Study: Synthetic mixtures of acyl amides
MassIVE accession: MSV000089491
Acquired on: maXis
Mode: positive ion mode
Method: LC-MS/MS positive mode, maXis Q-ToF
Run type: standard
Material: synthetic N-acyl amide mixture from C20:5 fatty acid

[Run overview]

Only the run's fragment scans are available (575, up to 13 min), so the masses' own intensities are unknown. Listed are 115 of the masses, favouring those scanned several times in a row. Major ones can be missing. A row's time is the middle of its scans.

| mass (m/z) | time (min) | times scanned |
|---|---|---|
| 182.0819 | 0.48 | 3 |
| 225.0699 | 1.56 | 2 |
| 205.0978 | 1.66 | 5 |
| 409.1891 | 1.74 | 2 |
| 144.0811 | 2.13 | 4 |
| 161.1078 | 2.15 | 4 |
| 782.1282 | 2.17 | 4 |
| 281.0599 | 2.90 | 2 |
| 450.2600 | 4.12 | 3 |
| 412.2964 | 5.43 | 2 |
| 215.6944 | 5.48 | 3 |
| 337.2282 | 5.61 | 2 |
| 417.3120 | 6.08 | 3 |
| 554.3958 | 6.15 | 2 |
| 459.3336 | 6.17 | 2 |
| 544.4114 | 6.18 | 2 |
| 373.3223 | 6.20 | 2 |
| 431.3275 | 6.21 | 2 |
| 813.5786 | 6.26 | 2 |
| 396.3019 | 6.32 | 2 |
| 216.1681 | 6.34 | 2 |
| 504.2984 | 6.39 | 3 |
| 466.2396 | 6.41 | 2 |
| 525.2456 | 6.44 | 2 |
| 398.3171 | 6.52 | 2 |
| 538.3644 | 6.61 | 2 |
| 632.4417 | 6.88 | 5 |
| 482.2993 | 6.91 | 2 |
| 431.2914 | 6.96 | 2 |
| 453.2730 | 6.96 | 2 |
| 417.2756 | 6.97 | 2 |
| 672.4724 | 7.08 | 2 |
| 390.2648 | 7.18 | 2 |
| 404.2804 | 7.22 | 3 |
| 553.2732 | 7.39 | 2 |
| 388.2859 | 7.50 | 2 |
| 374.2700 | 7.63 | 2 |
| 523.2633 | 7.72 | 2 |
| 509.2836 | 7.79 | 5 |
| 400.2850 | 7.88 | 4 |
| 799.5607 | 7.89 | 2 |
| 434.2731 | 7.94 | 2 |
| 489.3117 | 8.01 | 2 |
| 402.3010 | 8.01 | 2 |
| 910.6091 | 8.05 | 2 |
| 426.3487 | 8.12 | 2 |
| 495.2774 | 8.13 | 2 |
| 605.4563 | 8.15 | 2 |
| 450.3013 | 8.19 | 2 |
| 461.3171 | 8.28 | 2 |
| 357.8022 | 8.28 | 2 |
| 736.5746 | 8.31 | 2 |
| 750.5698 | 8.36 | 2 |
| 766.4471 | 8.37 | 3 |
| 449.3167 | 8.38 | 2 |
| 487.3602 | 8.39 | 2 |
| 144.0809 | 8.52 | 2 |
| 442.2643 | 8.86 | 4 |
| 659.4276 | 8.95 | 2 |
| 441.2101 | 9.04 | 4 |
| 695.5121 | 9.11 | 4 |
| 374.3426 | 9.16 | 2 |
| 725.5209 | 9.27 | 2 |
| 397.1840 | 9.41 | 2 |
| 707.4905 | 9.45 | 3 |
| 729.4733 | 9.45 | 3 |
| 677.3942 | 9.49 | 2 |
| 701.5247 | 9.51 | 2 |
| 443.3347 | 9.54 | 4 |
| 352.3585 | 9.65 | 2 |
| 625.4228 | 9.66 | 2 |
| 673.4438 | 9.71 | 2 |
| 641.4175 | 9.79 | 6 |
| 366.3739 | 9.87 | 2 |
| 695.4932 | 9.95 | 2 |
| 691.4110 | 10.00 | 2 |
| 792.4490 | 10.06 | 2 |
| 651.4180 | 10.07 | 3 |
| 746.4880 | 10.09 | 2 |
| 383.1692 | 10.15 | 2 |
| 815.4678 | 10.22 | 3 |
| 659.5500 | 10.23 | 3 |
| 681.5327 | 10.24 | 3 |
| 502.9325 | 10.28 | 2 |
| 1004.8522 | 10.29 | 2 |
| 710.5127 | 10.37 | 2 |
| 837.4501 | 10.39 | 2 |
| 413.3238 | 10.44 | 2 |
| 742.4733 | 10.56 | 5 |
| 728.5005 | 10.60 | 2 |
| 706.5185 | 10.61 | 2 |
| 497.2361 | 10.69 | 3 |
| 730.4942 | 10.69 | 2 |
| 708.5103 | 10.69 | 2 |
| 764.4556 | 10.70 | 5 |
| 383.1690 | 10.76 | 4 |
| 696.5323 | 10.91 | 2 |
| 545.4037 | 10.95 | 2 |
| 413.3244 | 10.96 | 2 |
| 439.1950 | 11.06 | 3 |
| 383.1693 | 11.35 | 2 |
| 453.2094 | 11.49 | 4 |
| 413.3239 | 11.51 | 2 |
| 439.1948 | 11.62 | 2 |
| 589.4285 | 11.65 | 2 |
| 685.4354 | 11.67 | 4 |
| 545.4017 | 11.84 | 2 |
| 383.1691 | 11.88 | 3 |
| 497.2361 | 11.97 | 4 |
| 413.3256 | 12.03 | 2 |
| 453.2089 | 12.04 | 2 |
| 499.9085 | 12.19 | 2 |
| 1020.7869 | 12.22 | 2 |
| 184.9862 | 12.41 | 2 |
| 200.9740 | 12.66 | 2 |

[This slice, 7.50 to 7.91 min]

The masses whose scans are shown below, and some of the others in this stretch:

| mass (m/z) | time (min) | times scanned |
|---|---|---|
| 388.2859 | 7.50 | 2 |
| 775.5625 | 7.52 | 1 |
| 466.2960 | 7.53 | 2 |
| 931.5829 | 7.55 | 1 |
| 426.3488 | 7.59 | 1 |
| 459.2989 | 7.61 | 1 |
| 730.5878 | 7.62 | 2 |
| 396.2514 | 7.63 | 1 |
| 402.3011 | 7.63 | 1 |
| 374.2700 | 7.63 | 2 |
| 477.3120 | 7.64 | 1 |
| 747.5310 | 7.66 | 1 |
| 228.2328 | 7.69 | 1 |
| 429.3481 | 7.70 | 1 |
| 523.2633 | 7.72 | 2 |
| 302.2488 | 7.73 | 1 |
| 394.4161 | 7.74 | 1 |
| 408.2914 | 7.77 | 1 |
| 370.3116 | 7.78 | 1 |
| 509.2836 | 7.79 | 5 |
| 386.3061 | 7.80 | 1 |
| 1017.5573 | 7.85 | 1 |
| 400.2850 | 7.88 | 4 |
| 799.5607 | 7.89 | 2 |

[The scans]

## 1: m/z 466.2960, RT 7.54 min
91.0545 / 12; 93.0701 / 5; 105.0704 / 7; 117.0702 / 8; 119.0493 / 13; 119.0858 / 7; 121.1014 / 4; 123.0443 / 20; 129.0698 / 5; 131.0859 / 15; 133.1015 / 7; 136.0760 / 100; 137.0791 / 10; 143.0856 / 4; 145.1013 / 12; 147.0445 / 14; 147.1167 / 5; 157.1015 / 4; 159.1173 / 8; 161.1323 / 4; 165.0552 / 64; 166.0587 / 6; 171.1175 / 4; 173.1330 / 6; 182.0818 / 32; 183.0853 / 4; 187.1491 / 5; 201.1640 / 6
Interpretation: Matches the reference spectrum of FA 20:5 amide of tyrosine: C29H39NO4, ion [M+H]+.
Annotated peaks: 201.1640 = C15H21+; 187.1491 = C14H19+; 182.0818 = C9H12NO3+; 173.1330 = C13H17+; 171.1175 = C13H15+; 165.0552 = C9H9O3+; 161.1323 = C12H17+; 159.1173 = C12H15+; 157.1015 = C12H13+; 147.1167 = C11H15+; 147.0445 = C9H7O2+; 145.1013 = C11H13+; 143.0856 = C11H11+; 136.0760 = C8H10NO+; 133.1015 = C10H13+; 131.0859 = C10H11+; 129.0698 = C10H9+; 123.0443 = C7H7O2+; 121.1014 = C9H13+; 119.0858 = C9H11+; 119.0493 = C8H7O+; 117.0702 = C9H9+; 105.0704 = C8H9+; 93.0701 = C7H9+; 91.0545 = C7H7+

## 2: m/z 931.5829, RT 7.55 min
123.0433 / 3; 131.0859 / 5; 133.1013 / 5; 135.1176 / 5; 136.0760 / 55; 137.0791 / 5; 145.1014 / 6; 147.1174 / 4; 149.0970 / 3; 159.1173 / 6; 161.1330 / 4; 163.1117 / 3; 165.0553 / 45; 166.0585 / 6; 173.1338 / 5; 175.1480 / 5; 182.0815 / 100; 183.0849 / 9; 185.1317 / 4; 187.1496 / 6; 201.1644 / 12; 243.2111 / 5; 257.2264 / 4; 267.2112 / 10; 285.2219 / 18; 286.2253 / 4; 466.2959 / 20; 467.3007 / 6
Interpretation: Elutes with scan 1, and the two masses fit one molecule, C29H39NO4, as [M+H]+ there and [2M+H]+ here. A weak lead: FA 20:5 amide of tyrosine, C29H39NO4, [2M+H]+. This ion alone may not settle the call. (p = 0.56).
Annotated peaks: 466.2959 = C29H40NO4+; 285.2219 = C20H29O+; 267.2112 = C20H27+; 243.2111 = C18H27+; 201.1644 = C15H21+; 182.0815 = C9H12NO3+; 175.1480 = C13H19+; 173.1338 = C13H17+; 165.0553 = C9H9O3+; 159.1173 = C12H15+; 147.1174 = C11H15+; 145.1014 = C11H13+; 136.0760 = C8H10NO+; 135.1176 = C10H15+; 133.1013 = C10H13+; 131.0859 = C10H11+

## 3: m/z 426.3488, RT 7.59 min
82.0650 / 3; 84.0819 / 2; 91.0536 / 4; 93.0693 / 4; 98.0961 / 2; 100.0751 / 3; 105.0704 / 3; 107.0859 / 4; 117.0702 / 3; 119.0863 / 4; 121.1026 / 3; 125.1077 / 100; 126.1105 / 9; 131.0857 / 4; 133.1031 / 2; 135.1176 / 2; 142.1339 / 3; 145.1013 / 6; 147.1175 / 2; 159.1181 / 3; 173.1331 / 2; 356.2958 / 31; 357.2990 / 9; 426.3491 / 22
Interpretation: Best ion formula, uncertain: C27H44N3O+. (p = 0.54).
Annotated peaks: 426.3491 = C27H44N3O+ precursor; 356.2958 = C24H38NO+ (C3H6N2 lost); 145.1013 = C11H13+; 131.0857 = C10H11+; 125.1077 = C7H13N2+; 119.0863 = C9H11+; 93.0693 = C7H9+

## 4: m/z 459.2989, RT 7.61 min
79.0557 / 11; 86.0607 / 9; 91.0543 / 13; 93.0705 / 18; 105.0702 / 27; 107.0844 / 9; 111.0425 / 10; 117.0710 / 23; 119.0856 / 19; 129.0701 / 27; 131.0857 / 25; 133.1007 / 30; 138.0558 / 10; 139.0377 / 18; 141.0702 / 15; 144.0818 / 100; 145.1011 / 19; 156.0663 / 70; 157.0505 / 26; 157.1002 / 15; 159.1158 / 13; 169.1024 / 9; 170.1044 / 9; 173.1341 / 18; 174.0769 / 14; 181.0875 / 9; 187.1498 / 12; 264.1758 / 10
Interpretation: Small ions: 156.0663 C7H10NO3+, 145.1011 C11H13+, 144.0818 C10H10N+, 141.0702 C11H9+, 138.0558 C7H8NO2+, 133.1007 C10H13+, 131.0857 C10H11+, 129.0701 C10H9+, 119.0856 C9H11+, 105.0702 C8H9+, 93.0705 C7H9+, 91.0543 C7H7+, 86.0607 C4H8NO+.

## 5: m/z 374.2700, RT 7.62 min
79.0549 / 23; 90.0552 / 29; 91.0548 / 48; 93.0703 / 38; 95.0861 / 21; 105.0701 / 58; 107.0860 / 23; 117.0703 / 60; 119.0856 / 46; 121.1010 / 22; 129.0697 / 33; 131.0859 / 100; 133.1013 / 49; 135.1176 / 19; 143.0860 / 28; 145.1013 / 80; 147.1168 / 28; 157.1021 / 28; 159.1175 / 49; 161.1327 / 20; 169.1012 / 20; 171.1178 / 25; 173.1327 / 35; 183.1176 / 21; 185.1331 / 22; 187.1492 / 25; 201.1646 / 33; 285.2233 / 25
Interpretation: Lipid FA 20:5 amide of alanine (C23H35NO3, [M+H]+), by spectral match.
Annotated peaks: 285.2233 = C20H29O+ (C3H7NO2 lost); 201.1646 = C15H21+; 187.1492 = C14H19+; 185.1331 = C14H17+; 183.1176 = C14H15+; 173.1327 = C13H17+; 171.1178 = C13H15+; 169.1012 = C13H13+; 161.1327 = C12H17+; 159.1175 = C12H15+; 157.1021 = C12H13+; 147.1168 = C11H15+; 145.1013 = C11H13+; 143.0860 = C11H11+; 135.1176 = C10H15+; 133.1013 = C10H13+; 131.0859 = C10H11+; 129.0697 = C10H9+; 121.1010 = C9H13+; 119.0856 = C9H11+; 117.0703 = C9H9+; 107.0860 = C8H11+; 105.0701 = C8H9+; 95.0861 = C7H11+; 93.0703 = C7H9+; 91.0548 = C7H7+; 90.0552 = C3H8NO2+; 79.0549 = C6H7+

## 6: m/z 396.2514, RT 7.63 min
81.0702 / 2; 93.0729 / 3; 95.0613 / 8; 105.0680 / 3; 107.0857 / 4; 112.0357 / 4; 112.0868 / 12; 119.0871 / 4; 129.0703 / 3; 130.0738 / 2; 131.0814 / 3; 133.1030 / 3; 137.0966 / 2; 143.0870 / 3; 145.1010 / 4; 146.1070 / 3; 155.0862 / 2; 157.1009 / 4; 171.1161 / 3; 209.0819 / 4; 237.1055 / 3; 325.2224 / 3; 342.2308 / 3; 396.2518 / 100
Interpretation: Elutes with scan 5, and the two masses fit one molecule, C23H35NO3, as [M+H]+ there and [M+Na]+ here. That would make the ion C23H35NNaO3+.

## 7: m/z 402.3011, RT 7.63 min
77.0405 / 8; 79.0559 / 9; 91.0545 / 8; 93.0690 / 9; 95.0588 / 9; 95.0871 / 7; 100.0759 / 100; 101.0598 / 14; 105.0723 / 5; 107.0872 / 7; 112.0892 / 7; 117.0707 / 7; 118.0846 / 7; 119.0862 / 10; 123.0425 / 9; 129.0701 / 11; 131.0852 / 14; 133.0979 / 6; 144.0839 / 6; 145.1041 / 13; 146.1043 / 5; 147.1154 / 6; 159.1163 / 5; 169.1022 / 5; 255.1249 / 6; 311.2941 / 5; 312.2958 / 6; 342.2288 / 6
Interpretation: Likely formula C25H39NO3 ([M+H]+, ion C25H40NO3+). (p = 0.81).
Annotated peaks: 169.1022 = C13H13+; 159.1163 = C12H15+; 131.0852 = C10H11+; 129.0701 = C10H9+; 119.0862 = C9H11+; 117.0707 = C9H9+; 101.0598 = C5H9O2+; 100.0759 = C5H10NO+; 91.0545 = C7H7+

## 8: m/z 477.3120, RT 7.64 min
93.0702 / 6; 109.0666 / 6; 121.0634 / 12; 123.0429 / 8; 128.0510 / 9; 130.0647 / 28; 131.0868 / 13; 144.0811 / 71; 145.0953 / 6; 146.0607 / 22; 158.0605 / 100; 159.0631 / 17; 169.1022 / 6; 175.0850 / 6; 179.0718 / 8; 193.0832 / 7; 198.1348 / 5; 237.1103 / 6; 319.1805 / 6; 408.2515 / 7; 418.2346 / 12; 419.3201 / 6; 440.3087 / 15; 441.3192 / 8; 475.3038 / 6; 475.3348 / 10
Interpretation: Best ion formula, uncertain: C30H41N2O3+. (p = 0.80).
Annotated peaks: 319.1805 = C21H23N2O+; 169.1022 = C13H13+; 158.0605 = C10H8NO+; 146.0607 = C9H8NO+; 144.0811 = C10H10N+; 131.0868 = C10H11+; 130.0647 = C9H8N+; 93.0702 = C7H9+

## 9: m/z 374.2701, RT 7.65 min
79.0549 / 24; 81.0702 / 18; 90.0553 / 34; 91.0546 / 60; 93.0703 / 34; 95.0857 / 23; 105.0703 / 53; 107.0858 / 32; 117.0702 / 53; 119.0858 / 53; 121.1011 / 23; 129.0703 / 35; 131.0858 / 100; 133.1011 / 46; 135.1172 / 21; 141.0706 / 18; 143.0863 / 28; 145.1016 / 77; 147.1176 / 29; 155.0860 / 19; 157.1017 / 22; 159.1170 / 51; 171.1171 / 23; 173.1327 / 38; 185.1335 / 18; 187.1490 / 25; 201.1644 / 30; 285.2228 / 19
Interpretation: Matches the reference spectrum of FA 20:5 amide of alanine: C23H35NO3, ion [M+H]+. The chain is known only by its carbons and double bonds.
Annotated peaks: 285.2228 = C20H29O+ (C3H7NO2 lost); 201.1644 = C15H21+; 187.1490 = C14H19+; 185.1335 = C14H17+; 173.1327 = C13H17+; 171.1171 = C13H15+; 159.1170 = C12H15+; 157.1017 = C12H13+; 155.0860 = C12H11+; 147.1176 = C11H15+; 145.1016 = C11H13+; 143.0863 = C11H11+; 141.0706 = C11H9+; 135.1172 = C10H15+; 133.1011 = C10H13+; 131.0858 = C10H11+; 129.0703 = C10H9+; 121.1011 = C9H13+; 119.0858 = C9H11+; 117.0702 = C9H9+; 107.0858 = C8H11+; 105.0703 = C8H9+; 95.0857 = C7H11+; 93.0703 = C7H9+; 91.0546 = C7H7+; 90.0553 = C3H8NO2+; 81.0702 = C6H9+; 79.0549 = C6H7+

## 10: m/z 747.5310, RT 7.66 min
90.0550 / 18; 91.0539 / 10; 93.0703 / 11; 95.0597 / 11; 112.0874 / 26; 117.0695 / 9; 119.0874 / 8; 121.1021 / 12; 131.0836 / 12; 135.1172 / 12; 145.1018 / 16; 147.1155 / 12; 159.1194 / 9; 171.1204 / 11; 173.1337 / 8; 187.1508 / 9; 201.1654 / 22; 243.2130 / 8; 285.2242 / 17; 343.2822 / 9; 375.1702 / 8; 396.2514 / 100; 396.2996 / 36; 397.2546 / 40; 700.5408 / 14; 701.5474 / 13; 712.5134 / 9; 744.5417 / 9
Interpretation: A weak lead: FA 20:5 amide of alanine, C23H35NO3, [2M+H]+. This ion alone may not settle the call. (p = 0.57).
Annotated peaks: 396.2996 = C22H40N2O4+•; 396.2514 = C22H36O6+•; 375.1702 = C23H23N2O3+; 173.1337 = C13H17+; 145.1018 = C11H13+; 135.1172 = C10H15+; 121.1021 = C9H13+; 117.0695 = C9H9+; 95.0597 = C5H7N2+; 93.0703 = C7H9+; 91.0539 = C7H7+; 90.0550 = C3H8NO2+

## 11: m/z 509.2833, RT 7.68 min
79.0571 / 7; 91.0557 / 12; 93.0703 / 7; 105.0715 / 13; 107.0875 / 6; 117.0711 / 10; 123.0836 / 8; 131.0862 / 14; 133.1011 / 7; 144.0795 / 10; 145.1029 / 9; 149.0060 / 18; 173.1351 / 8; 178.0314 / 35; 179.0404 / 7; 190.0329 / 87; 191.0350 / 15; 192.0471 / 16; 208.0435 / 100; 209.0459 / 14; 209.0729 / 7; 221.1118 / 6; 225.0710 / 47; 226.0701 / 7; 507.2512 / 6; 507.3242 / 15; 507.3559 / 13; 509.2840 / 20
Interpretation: Small ions: 133.1011 C10H13+, 131.0862 C10H11+, 93.0703 C7H9+.

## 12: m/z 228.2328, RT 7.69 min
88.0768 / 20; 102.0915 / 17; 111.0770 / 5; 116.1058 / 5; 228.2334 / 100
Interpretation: Likely formula C14H29NO ([M+H]+, ion C14H30NO+). A better scan would help confirm this. (p = 0.93).
Annotated peaks: 228.2334 = C14H30NO+ precursor; 102.0915 = C5H12NO+; 88.0768 = C4H10NO+

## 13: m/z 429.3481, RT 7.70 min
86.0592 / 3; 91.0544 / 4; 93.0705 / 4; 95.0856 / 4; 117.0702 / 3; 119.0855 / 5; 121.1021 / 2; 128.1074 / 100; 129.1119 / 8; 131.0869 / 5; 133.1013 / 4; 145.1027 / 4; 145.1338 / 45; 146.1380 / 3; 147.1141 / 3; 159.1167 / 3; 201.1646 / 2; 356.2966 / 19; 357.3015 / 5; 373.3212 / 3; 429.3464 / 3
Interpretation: Best ion formula, uncertain: C27H45N2O2+. (p = 0.90).
Annotated peaks: 429.3464 = C27H45N2O2+ precursor; 356.2966 = C24H38NO+ (C3H7NO lost); 145.1338 = C7H17N2O+; 133.1013 = C10H13+; 128.1074 = C7H14NO+; 119.0855 = C9H11+; 91.0544 = C7H7+

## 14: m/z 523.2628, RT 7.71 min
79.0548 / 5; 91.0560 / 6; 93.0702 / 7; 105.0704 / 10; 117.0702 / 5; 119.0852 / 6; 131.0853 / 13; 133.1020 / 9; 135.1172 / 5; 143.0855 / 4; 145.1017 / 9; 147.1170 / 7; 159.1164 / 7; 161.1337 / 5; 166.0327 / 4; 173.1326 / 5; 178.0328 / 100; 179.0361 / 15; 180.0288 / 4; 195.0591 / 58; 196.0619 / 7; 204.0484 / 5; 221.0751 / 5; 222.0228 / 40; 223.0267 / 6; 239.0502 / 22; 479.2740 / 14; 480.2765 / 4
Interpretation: Losses from the precursor: CO2 to 479.2740. Small ions: 173.1326 C13H17+, 147.1170 C11H15+, 145.1017 C11H13+, 133.1020 C10H13+, 131.0853 C10H11+, 119.0852 C9H11+, 105.0704 C8H9+, 93.0702 C7H9+.

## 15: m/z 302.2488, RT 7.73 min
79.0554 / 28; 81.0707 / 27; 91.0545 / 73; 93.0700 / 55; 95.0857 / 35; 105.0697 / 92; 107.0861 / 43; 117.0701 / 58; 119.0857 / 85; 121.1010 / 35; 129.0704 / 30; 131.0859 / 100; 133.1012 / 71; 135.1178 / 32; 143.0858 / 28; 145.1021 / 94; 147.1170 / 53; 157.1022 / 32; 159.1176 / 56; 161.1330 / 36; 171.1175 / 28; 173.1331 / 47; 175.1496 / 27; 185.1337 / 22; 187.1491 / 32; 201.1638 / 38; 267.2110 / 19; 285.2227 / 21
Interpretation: Ion formula C20H32NO+; adduct and structure open. (p = 0.98).
Annotated peaks: 285.2227 = C20H29O+ (NH3 lost); 267.2110 = C20H27+ (H2O + NH3 lost); 201.1638 = C15H21+; 187.1491 = C14H19+; 185.1337 = C14H17+; 173.1331 = C13H17+; 171.1175 = C13H15+; 161.1330 = C12H17+; 159.1176 = C12H15+; 157.1022 = C12H13+; 147.1170 = C11H15+; 145.1021 = C11H13+; 143.0858 = C11H11+; 135.1178 = C10H15+; 133.1012 = C10H13+; 131.0859 = C10H11+; 129.0704 = C10H9+; 121.1010 = C9H13+; 119.0857 = C9H11+; 117.0701 = C9H9+; 107.0861 = C8H11+; 105.0697 = C8H9+; 95.0857 = C7H11+; 93.0700 = C7H9+; 91.0545 = C7H7+; 81.0707 = C6H9+; 79.0554 = C6H7+

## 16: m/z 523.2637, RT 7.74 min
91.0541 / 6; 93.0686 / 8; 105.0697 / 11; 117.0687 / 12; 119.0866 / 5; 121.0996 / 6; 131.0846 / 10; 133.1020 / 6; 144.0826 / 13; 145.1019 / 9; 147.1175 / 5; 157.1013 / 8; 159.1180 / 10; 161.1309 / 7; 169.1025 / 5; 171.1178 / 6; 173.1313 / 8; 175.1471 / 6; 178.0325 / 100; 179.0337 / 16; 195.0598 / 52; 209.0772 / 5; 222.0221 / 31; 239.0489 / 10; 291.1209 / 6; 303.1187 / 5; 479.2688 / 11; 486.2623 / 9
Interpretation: Small ions: 171.1178 C13H15+, 157.1013 C12H13+, 147.1175 C11H15+, 145.1019 C11H13+, 133.1020 C10H13+, 105.0697 C8H9+, 91.0541 C7H7+.

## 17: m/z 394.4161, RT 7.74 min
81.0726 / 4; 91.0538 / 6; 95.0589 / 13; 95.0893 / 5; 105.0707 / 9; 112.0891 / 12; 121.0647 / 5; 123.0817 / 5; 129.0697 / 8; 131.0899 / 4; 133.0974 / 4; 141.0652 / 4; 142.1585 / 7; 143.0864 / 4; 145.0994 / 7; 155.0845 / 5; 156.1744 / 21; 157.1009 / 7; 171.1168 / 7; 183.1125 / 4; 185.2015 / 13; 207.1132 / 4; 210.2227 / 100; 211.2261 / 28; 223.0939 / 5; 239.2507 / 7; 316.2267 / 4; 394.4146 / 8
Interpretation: Likely formula C25H51N3 ([M+H]+, ion C25H52N3+). A better scan would help confirm this. (p = 0.73).
Annotated peaks: 394.4146 = C25H52N3+ precursor; 210.2227 = C14H28N+; 185.2015 = C11H25N2+; 156.1744 = C10H22N+; 142.1585 = C9H20N+; 105.0707 = C8H9+; 91.0538 = C7H7+

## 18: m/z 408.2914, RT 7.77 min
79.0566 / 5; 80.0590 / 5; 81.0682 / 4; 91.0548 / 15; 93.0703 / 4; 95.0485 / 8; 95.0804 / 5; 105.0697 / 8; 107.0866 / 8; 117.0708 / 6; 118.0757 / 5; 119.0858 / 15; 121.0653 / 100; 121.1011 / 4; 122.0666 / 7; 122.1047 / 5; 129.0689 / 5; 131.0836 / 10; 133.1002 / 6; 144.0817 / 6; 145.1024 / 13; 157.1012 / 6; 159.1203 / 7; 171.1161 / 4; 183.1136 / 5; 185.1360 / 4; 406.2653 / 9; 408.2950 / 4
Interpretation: Ion formula C27H38NO2+; adduct and structure open. (p = 0.98).
Annotated peaks: 408.2950 = C27H38NO2+ precursor; 157.1012 = C12H13+; 145.1024 = C11H13+; 144.0817 = C10H10N+; 121.0653 = C8H9O+; 119.0858 = C9H11+; 117.0708 = C9H9+; 107.0866 = C8H11+; 105.0697 = C8H9+; 95.0485 = C6H7O+; 91.0548 = C7H7+

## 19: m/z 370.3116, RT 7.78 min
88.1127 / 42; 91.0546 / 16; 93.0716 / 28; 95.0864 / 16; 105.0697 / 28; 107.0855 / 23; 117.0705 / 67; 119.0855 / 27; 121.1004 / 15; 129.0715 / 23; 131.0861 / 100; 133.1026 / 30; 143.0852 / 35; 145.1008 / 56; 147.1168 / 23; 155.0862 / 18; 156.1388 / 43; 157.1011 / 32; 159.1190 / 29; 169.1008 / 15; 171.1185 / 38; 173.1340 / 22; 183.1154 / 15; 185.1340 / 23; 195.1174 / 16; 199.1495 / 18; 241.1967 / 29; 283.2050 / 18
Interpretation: Ion formula C25H40NO+; adduct and structure open. (p = 0.90).
Annotated peaks: 283.2050 = C20H27O+ (C5H13N lost); 241.1967 = C18H25+; 199.1495 = C15H19+; 195.1174 = C15H15+; 169.1008 = C13H13+; 157.1011 = C12H13+; 156.1388 = C9H18NO+; 155.0862 = C12H11+; 147.1168 = C11H15+; 145.1008 = C11H13+; 143.0852 = C11H11+; 131.0861 = C10H11+; 119.0855 = C9H11+; 117.0705 = C9H9+; 107.0855 = C8H11+; 105.0697 = C8H9+; 95.0864 = C7H11+; 91.0546 = C7H7+; 88.1127 = C5H14N+

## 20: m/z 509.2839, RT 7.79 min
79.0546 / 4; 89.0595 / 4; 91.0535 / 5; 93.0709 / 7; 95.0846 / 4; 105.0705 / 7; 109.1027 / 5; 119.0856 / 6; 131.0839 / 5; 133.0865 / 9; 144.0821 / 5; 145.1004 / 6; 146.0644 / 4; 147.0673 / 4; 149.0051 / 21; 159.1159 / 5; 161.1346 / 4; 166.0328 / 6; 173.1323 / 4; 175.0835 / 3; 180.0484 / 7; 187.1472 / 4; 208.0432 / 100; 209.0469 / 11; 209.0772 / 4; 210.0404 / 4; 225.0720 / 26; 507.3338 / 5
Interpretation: Small ions: 133.0865 C6H13O3+, 119.0856 C9H11+, 105.0705 C8H9+.

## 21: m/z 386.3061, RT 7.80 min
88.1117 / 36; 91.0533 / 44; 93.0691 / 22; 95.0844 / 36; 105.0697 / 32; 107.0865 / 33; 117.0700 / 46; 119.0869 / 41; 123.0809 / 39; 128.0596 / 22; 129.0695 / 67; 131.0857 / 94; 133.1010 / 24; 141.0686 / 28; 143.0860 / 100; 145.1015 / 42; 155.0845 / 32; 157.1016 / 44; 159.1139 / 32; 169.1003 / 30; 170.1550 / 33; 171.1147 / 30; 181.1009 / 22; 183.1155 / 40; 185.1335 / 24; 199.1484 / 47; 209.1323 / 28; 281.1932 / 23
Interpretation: Ion formula C25H40NO2+; adduct and structure open. (p = 0.96).
Annotated peaks: 209.1323 = C16H17+; 199.1484 = C15H19+; 185.1335 = C14H17+; 181.1009 = C14H13+; 170.1550 = C10H20NO+; 157.1016 = C12H13+; 145.1015 = C11H13+; 143.0860 = C11H11+; 133.1010 = C10H13+; 131.0857 = C10H11+; 129.0695 = C10H9+; 123.0809 = C8H11O+; 117.0700 = C9H9+; 107.0865 = C8H11+; 105.0697 = C8H9+; 93.0691 = C7H9+; 88.1117 = C5H14N+

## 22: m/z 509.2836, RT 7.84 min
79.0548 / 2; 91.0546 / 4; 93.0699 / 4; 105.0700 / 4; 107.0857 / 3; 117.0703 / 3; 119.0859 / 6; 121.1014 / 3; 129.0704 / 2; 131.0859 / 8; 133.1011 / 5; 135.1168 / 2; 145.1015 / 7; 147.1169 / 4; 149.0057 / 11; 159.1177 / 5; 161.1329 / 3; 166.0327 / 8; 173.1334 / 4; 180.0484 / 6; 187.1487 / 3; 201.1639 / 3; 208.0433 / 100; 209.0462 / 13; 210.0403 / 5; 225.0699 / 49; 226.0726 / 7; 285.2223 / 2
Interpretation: Small ions: 159.1177 C12H15+, 145.1015 C11H13+, 133.1011 C10H13+, 131.0859 C10H11+, 119.0859 C9H11+.

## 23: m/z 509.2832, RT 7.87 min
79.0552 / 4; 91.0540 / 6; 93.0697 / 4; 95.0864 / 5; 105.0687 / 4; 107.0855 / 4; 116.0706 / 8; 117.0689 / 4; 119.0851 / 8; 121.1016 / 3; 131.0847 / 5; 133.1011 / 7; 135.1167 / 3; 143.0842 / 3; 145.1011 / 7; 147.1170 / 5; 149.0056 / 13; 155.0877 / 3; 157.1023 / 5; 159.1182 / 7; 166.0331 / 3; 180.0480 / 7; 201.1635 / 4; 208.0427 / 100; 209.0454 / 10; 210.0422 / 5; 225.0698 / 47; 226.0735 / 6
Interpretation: Small ions: 145.1011 C11H13+, 133.1011 C10H13+, 119.0851 C9H11+, 116.0706 C5H10NO2+, 91.0540 C7H7+.

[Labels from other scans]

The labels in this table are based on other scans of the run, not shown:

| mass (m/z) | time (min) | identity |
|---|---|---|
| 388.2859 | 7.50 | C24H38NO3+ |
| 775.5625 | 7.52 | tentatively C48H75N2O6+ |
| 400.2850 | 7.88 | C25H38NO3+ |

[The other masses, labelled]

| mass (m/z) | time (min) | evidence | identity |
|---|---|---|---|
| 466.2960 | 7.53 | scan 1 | putatively FA 20:5 amide of tyrosine, C29H39NO4 [M+H]+ |
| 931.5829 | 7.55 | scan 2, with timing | probably [2M+H]+ of the molecule that gives 466.2960 (putatively FA 20:5 amide of tyrosine) |
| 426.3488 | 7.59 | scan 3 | tentatively C27H44N3O+ |
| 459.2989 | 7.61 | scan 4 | not assigned |
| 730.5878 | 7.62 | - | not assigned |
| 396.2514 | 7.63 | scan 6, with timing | probably [M+Na]+ of the molecule that gives 374.2700 (putatively FA 20:5 amide of alanine) |
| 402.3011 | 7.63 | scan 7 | probably C25H39NO3 [M+H]+ |
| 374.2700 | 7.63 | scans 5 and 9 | putatively FA 20:5 amide of alanine, C23H35NO3 [M+H]+ |
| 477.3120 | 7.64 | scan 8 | tentatively C30H41N2O3+ |
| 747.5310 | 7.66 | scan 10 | tentatively FA 20:5 amide of alanine, C23H35NO3 [2M+H]+ |
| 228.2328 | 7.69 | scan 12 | probably C14H29NO [M+H]+ |
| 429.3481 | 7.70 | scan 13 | tentatively C27H45N2O2+ |
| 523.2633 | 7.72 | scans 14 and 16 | not assigned |
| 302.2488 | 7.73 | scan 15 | C20H32NO+ |
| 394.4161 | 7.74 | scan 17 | probably C25H51N3 [M+H]+ |
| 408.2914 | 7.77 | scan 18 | C27H38NO2+ |
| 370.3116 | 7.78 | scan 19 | C25H40NO+ |
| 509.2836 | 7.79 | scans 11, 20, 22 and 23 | not assigned |
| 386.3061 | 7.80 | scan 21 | C25H40NO2+ |
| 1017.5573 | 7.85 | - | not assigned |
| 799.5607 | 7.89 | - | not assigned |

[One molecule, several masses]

- At 7.53 min, 2 masses probably come from one molecule, putatively FA 20:5 amide of tyrosine (C29H39NO4): 466.2960 [M+H]+ and 931.5829 [2M+H]+.
- At 7.63 min, 2 masses probably come from one molecule, putatively FA 20:5 amide of alanine (C23H35NO3): 374.2700 [M+H]+ and 396.2514 [M+Na]+.